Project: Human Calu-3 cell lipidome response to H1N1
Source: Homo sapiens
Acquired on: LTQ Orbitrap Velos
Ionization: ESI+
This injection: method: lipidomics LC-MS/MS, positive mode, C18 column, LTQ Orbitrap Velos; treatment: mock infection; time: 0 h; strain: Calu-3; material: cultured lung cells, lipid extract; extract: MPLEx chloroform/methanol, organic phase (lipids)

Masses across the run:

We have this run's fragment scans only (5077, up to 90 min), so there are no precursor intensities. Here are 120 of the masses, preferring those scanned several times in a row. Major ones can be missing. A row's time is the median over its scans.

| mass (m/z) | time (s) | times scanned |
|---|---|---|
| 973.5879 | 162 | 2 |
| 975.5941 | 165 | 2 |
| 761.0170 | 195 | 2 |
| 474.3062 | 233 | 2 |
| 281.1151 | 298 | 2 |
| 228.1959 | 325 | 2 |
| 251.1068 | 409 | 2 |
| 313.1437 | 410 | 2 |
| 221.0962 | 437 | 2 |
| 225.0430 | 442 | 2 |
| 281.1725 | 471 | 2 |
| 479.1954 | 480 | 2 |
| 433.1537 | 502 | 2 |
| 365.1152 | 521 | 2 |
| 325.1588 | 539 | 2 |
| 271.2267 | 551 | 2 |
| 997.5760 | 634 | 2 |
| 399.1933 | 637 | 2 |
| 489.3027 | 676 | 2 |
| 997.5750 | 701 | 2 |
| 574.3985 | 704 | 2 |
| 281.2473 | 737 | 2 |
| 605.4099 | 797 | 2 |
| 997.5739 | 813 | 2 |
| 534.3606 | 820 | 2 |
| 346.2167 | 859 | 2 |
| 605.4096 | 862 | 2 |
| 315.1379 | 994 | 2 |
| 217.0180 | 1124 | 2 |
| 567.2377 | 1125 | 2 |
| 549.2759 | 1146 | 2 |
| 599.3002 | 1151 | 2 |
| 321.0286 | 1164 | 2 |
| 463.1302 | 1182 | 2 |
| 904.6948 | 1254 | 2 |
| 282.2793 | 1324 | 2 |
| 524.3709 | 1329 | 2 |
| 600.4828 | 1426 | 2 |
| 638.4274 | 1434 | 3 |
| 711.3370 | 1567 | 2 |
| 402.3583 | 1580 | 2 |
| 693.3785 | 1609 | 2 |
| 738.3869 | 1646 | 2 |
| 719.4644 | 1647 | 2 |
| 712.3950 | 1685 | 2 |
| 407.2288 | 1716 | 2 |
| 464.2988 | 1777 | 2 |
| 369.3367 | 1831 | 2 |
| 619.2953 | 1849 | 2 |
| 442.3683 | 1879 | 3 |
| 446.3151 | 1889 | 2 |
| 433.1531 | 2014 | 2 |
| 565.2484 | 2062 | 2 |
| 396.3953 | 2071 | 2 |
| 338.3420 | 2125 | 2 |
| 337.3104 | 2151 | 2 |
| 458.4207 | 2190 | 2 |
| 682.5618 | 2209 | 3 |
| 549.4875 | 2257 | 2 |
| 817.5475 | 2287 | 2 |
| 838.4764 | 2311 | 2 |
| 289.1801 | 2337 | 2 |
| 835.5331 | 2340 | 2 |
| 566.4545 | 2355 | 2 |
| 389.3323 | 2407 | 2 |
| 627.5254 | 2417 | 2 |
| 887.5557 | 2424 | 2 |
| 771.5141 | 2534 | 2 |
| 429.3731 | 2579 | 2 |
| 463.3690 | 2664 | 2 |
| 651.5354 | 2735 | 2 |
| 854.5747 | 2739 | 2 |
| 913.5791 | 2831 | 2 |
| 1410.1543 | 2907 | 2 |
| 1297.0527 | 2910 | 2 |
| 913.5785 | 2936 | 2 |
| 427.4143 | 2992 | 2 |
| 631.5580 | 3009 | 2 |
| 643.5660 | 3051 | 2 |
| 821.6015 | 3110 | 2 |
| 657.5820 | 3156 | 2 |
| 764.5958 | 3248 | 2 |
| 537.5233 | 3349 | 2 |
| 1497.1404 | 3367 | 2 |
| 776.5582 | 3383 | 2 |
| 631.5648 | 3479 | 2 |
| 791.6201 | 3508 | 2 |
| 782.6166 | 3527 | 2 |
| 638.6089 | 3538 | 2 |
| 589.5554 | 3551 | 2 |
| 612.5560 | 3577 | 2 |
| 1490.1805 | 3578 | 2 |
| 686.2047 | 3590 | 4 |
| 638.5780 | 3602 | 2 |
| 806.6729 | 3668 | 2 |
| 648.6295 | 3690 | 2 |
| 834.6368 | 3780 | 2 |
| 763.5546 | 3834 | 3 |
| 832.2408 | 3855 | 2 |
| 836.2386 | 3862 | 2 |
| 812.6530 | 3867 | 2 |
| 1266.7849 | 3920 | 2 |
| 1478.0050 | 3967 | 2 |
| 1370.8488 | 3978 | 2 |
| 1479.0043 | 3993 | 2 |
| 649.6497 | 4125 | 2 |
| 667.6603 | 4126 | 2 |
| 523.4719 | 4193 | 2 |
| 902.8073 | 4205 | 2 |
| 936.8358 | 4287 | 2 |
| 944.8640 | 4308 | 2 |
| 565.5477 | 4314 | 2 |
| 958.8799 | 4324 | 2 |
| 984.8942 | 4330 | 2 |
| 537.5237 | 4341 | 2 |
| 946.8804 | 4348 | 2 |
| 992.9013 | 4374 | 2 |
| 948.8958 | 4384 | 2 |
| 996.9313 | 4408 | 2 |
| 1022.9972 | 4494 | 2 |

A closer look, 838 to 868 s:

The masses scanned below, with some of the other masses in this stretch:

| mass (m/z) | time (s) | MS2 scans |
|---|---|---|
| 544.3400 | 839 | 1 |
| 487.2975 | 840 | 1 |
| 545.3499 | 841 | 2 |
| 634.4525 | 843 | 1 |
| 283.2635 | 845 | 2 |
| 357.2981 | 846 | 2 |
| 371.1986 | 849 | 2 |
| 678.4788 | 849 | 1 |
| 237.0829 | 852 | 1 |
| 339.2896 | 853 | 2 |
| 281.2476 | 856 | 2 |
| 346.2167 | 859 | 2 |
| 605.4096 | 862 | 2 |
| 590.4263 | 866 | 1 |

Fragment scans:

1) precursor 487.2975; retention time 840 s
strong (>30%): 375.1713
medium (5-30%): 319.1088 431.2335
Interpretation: Ion C29H44O4P+, likely [M+H]+ of C29H43O4P; structure open. Estimated probability 0.93. Likely class: Organic phosphoric acids and derivatives.
Annotated peaks: 319.1088 C17H20O4P+ | 375.1713 C21H28O4P+ | 431.2335 C25H36O4P+ (C4H8 lost)
Possible structures for C29H43O4P [M+H]+ (probability): CC(C)(C)c1cc2c(c(C(C)(C)C)c1)OP(=O)(O)Oc1c(cc(C(C)(C)C)cc1C(C)(C)C)C2: 0.47 | CC(C)(C)c1ccc2c(C(C)(C)C)c1Cc1c(C(C)(C)C)ccc(c1C(C)(C)C)OP(=O)(O)O2: 0.04 | COP1(=O)Oc2c(cc(C(C)(C)C)cc2C(C)(C)C)-c2cc(C(C)(C)C)cc(C(C)(C)C)c2O1: 0.04 | CC(C)(C)c1cc2c(c(C(C)(C)C)c1)Cc1c(cc(C(C)(C)C)cc1C(C)(C)C)OP(=O)(O)O2: 0.04 | other: 0.41

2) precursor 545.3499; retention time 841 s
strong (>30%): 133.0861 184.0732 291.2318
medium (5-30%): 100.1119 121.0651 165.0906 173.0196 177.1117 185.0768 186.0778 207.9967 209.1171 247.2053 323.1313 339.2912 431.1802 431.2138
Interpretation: Low-mass fragments fit 133.0861 C6H13O3+, 121.0651 C8H9O+, 100.1119 C6H14N+. No formula scored well. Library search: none.

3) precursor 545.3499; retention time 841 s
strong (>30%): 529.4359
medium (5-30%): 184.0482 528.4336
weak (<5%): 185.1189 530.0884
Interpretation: Tentative composition C31H50N2O4P+. This ion alone may not settle the call. Some main peaks are unassigned, so the spectrum may be mixed.

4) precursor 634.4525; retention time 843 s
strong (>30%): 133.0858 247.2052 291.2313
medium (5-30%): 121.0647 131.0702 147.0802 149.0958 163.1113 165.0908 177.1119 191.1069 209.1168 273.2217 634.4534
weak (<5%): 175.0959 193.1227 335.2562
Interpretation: [M+NH4]+ of C33H60O10; best candidate, uncertain: Nonoxynol-9, CCCCCCCCCc1ccc(OCCOCCOCCOCCOCCOCCOCCOCCOCCO)cc1. Estimated probability 0.52.
Annotated peaks: 121.0647 C8H9O+ | 131.0702 C6H11O3+ | 133.0858 C6H13O3+ | 147.0802 C10H11O+ | 149.0958 C10H13O+ | 163.1113 C11H15O+ | 165.0908 C10H13O2+ | 175.0959 C8H15O4+ | 177.1119 C8H17O4+ | 191.1069 C12H15O2+ | 209.1168 C12H17O3+ | 247.2052 C17H27O+ | 273.2217 C19H29O+ | 291.2313 C19H31O2+ | 634.4534 C33H64NO10+ (precursor)
Possible structures for C33H60O10 [M+NH4]+ (probability): Nonoxynol-9, CCCCCCCCCc1ccc(OCCOCCOCCOCCOCCOCCOCCOCCOCCO)cc1: 0.52 | CCC(C)CCC(CC)c1ccc(OCCOCCOCCOCCOCCOCCOCCOCCOCCO)cc1: 0.07 | CCC(C)CC(C)(CC)c1ccc(OCCOCCOCCOCCOCCOCCOCCOCCOCCO)cc1: 0.06 | CCCCCCC(C)(C)c1ccc(OCCOCCOCCOCCOCCOCCOCCOCCOCCO)cc1: 0.05 | other: 0.30

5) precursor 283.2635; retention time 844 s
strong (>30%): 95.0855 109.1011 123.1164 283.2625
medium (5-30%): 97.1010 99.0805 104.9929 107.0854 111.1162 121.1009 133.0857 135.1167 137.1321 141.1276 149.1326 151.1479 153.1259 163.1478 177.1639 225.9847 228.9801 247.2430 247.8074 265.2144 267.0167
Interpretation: Ion formula C18H35O2+; adduct and structure open. Estimated probability 1.00.
Annotated peaks: 95.0855 C7H11+ | 97.1010 C7H13+ | 99.0805 C6H11O+ | 107.0854 C8H11+ | 109.1011 C8H13+ | 111.1162 C8H15+ | 121.1009 C9H13+ | 123.1164 C9H15+ | 135.1167 C10H15+ | 137.1321 C10H17+ | 141.1276 C9H17O+ | 149.1326 C11H17+ | 151.1479 C11H19+ | 283.2625 C18H35O2+ (precursor)

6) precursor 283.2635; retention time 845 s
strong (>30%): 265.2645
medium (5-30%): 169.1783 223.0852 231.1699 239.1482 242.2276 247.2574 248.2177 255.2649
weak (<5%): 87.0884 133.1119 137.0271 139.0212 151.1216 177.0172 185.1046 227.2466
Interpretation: Ion formula C18H35O2+; adduct and structure open. A better scan would help confirm this.

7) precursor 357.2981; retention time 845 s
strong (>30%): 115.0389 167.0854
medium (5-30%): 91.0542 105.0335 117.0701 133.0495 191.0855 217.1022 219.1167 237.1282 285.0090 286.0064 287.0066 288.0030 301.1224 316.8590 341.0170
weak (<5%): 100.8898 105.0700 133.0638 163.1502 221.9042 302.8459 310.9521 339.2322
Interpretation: Tentative composition C21H41O4+. A better scan would help confirm this. Estimated probability 0.58.
Annotated peaks: 91.0542 C7H7+ | 105.0335 C7H5O+ | 105.0700 C8H9+ | 115.0389 C5H7O3+ | 117.0701 C9H9+ | 133.0495 C5H9O4+ | 133.0638 C9H9O+

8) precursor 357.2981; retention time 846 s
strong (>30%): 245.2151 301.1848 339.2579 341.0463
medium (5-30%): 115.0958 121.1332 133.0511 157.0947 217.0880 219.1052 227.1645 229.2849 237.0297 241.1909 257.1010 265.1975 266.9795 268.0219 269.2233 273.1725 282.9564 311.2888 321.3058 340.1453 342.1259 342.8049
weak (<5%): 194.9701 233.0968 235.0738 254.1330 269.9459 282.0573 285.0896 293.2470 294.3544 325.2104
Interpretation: Tentative composition C21H41O4+. A better scan would help confirm this. Some main peaks are unassigned, so the spectrum may be mixed.

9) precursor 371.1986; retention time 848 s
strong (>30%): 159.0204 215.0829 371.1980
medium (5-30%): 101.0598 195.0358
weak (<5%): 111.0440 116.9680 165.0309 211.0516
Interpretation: Reads as metal adduct ion. Estimated probability 0.51.

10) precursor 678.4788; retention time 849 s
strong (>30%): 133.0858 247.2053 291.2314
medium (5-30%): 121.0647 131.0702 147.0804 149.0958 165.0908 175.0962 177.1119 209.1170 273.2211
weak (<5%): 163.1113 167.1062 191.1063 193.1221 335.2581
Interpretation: Tentatively CCCCCCCCCc1ccc(OCCOCCOCCOCCOCCOCCOCCOCCOCCOCCO)cc1 or a related isomer (C35H64O11, [M+NH4]+). Estimated probability 0.53.
Annotated peaks: 121.0647 C8H9O+ | 131.0702 C6H11O3+ | 133.0858 C6H13O3+ | 147.0804 C10H11O+ | 149.0958 C10H13O+ | 163.1113 C11H15O+ | 165.0908 C10H13O2+ | 175.0962 C8H15O4+ | 177.1119 C8H17O4+ | 191.1063 C12H15O2+ | 209.1170 C12H17O3+ | 247.2053 C17H27O+ | 273.2211 C19H29O+ | 291.2314 C19H31O2+ | 335.2581 C21H35O3+
Possible structures for C35H64O11 [M+NH4]+ (probability): CCCCCCCCCc1ccc(OCCOCCOCCOCCOCCOCCOCCOCCOCCOCCO)cc1: 0.27 | CC(C)CC(C)CC(C)c1ccc(OCCOCCOCCOCCOCCOCCOCCOCCOCCOCCO)cc1: 0.06 | CCC(C)CCC(CC)c1ccc(OCCOCCOCCOCCOCCOCCOCCOCCOCCOCCO)cc1: 0.06 | CCCCCCC(C)(C)c1ccc(OCCOCCOCCOCCOCCOCCOCCOCCOCCOCCO)cc1: 0.04 | CC(C)CCCCCCc1ccc(OCCOCCOCCOCCOCCOCCOCCOCCOCCOCCO)cc1: 0.03 | other: 0.54

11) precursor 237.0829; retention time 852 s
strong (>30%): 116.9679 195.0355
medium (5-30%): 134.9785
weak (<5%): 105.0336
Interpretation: Reads as inorganic or metal-containing ion. Estimated probability 0.93.

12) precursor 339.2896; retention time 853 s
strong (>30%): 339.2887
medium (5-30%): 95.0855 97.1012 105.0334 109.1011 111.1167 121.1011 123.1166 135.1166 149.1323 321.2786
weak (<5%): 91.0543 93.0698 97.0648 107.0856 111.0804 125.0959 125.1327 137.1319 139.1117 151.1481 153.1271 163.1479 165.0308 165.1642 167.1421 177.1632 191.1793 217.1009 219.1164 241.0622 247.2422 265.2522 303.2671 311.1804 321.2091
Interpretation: Ion formula C21H39O3+; adduct and structure open. Estimated probability 1.00.
Annotated peaks: 91.0543 C7H7+ | 93.0698 C7H9+ | 95.0855 C7H11+ | 97.0648 C6H9O+ | 97.1012 C7H13+ | 105.0334 C7H5O+ | 107.0856 C8H11+ | 109.1011 C8H13+ | 111.0804 C7H11O+ | 111.1167 C8H15+ | 121.1011 C9H13+ | 123.1166 C9H15+ | 125.0959 C8H13O+ | 125.1327 C9H17+ | 135.1166 C10H15+ | 137.1319 C10H17+ | 139.1117 C9H15O+ | 149.1323 C11H17+ | 151.1481 C11H19+ | 153.1271 C10H17O+ | 163.1479 C12H19+ | 165.1642 C12H21+ | 167.1421 C11H19O+ | 177.1632 C13H21+ | 191.1793 C14H23+ | 247.2422 C18H31+ (C3H8O3 lost) | 265.2522 C18H33O+ (C3H6O2 lost) | 303.2671 C21H35O+ (2 H2O lost) | 321.2786 C21H37O2+ (H2O lost) | 339.2887 C21H39O3+ (precursor)

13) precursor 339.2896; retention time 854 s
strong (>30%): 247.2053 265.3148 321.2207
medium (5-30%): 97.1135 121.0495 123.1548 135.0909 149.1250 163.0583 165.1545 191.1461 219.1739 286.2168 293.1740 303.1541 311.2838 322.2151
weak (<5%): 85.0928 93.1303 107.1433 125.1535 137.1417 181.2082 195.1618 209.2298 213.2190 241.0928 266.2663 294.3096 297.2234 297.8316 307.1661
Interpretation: Ion formula C21H39O3+; adduct and structure open. A better scan would help confirm this. Some main peaks are unassigned, so the spectrum may be mixed.

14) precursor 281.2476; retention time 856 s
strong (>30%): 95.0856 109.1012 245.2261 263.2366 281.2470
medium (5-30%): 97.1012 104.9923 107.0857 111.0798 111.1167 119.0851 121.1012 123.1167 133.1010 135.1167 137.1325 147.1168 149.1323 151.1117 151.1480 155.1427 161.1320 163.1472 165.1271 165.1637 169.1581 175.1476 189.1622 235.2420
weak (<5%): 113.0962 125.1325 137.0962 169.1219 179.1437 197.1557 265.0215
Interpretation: Ion formula C18H33O2+; adduct and structure open. Estimated probability 1.00.
Annotated peaks: 95.0856 C7H11+ | 97.1012 C7H13+ | 107.0857 C8H11+ | 109.1012 C8H13+ | 111.0798 C7H11O+ | 111.1167 C8H15+ | 113.0962 C7H13O+ | 119.0851 C9H11+ | 121.1012 C9H13+ | 123.1167 C9H15+ | 125.1325 C9H17+ | 133.1010 C10H13+ | 135.1167 C10H15+ | 137.0962 C9H13O+ | 137.1325 C10H17+ | 147.1168 C11H15+ | 149.1323 C11H17+ | 151.1117 C10H15O+ | 151.1480 C11H19+ | 155.1427 C10H19O+ | 163.1472 C12H19+ | 165.1271 C11H17O+ | 165.1637 C12H21+ | 169.1219 C10H17O2+ | 169.1581 C11H21O+ | 179.1437 C12H19O+ | 235.2420 C17H31+ (CH2O2 lost) | 245.2261 C18H29+ (2 H2O lost) | 263.2366 C18H31O+ (H2O lost) | 281.2470 C18H33O2+ (precursor)

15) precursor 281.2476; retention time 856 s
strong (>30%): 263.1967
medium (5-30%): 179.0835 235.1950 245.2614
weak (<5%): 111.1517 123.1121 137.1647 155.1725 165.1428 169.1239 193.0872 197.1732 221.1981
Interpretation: Tentative composition C18H33O2+. Some main peaks are unassigned, so the spectrum may be mixed.

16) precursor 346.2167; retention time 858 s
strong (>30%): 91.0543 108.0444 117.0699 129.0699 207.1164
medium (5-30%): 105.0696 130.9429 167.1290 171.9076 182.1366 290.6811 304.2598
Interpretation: Tentative composition C24H28NO+. Estimated probability 0.60.
Annotated peaks: 91.0543 C7H7+ | 105.0696 C8H9+ | 108.0444 C6H6NO+ | 117.0699 C9H9+ | 129.0699 C10H9+ | 207.1164 C16H15+

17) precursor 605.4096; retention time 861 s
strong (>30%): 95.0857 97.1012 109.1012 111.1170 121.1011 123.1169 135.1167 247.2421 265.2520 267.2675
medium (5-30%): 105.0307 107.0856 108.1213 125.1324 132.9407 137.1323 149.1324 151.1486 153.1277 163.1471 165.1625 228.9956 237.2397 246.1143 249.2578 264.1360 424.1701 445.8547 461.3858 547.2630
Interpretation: Low-mass fragments fit 153.1277 C10H17O+, 151.1486 C11H19+, 149.1324 C11H17+, 137.1323 C10H17+, 135.1167 C10H15+, 125.1324 C9H17+, 123.1169 C9H15+, 121.1011 C9H13+, 111.1170 C8H15+, 109.1012 C8H13+, 107.0856 C8H11+, 97.1012 C7H13+, 95.0857 C7H11+. Tentative formulas, best first: C32H61O8S+ 0.20. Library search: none.

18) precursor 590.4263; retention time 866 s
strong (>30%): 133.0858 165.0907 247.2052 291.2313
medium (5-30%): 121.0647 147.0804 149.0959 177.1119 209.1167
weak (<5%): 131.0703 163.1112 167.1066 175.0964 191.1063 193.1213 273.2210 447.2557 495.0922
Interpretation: Tentatively CCCCCCCCCc1ccc(OCCOCCOCCOCCOCCOCCOCCOCCO)cc1 or a related isomer (C31H56O9, [M+NH4]+). Estimated probability 0.52.
Annotated peaks: 121.0647 C8H9O+ | 131.0703 C6H11O3+ | 147.0804 C10H11O+ | 149.0959 C10H13O+ | 165.0907 C10H13O2+ | 191.1063 C12H15O2+ | 209.1167 C12H17O3+ | 247.2052 C17H27O+ | 273.2210 C19H29O+ | 291.2313 C19H31O2+
Possible structures for C31H56O9 [M+NH4]+ (probability): CCCCCCCCCc1ccc(OCCOCCOCCOCCOCCOCCOCCOCCO)cc1: 0.32 | CCCCCCC(C)(C)c1ccc(OCCOCCOCCOCCOCCOCCOCCOCCO)cc1: 0.06 | CCC(C)CCC(CC)c1ccc(OCCOCCOCCOCCOCCOCCOCCOCCO)cc1: 0.04 | CCCCC(CCCC)c1ccc(OCCOCCOCCOCCOCCOCCOCCOCCO)cc1: 0.04 | CCCCCC(C)(CC)c1ccc(OCCOCCOCCOCCOCCOCCOCCOCCO)cc1: 0.03 | other: 0.51

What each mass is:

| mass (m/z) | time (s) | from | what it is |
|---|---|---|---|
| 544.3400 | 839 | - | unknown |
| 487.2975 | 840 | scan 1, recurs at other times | probably C29H43O4P [M+H]+ (perhaps background, or a peak's tail) |
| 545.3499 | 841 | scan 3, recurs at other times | tentatively C31H50N2O4P+ (the spectrum may be mixed) (perhaps background, or a peak's tail) |
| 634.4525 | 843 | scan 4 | tentatively Nonoxynol-9, C33H60O10 [M+NH4]+, usually a lab contaminant |
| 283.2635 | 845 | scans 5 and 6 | C18H35O2+ |
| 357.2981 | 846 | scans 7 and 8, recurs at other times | tentatively C21H41O4+ (perhaps background, or a peak's tail) |
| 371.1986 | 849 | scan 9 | probably a metal adduct ion |
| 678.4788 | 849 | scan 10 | tentatively CCCCCCCCCc1ccc(OCCOCCOCCOCCOCCOCCOCCOCCOCCOCCO)cc1 or an isomer, C35H64O11 [M+NH4]+, usually a lab contaminant |
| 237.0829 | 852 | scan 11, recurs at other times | probably an inorganic or metal-containing ion (perhaps background, or a peak's tail) |
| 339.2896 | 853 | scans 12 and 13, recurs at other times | C21H39O3+ (perhaps background, or a peak's tail) |
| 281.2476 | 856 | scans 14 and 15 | C18H33O2+ |
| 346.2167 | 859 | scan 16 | tentatively C24H28NO+ |
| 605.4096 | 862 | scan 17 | unknown |
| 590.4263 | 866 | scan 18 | tentatively CCCCCCCCCc1ccc(OCCOCCOCCOCCOCCOCCOCCOCCO)cc1 or an isomer, C31H56O9 [M+NH4]+, usually a lab contaminant |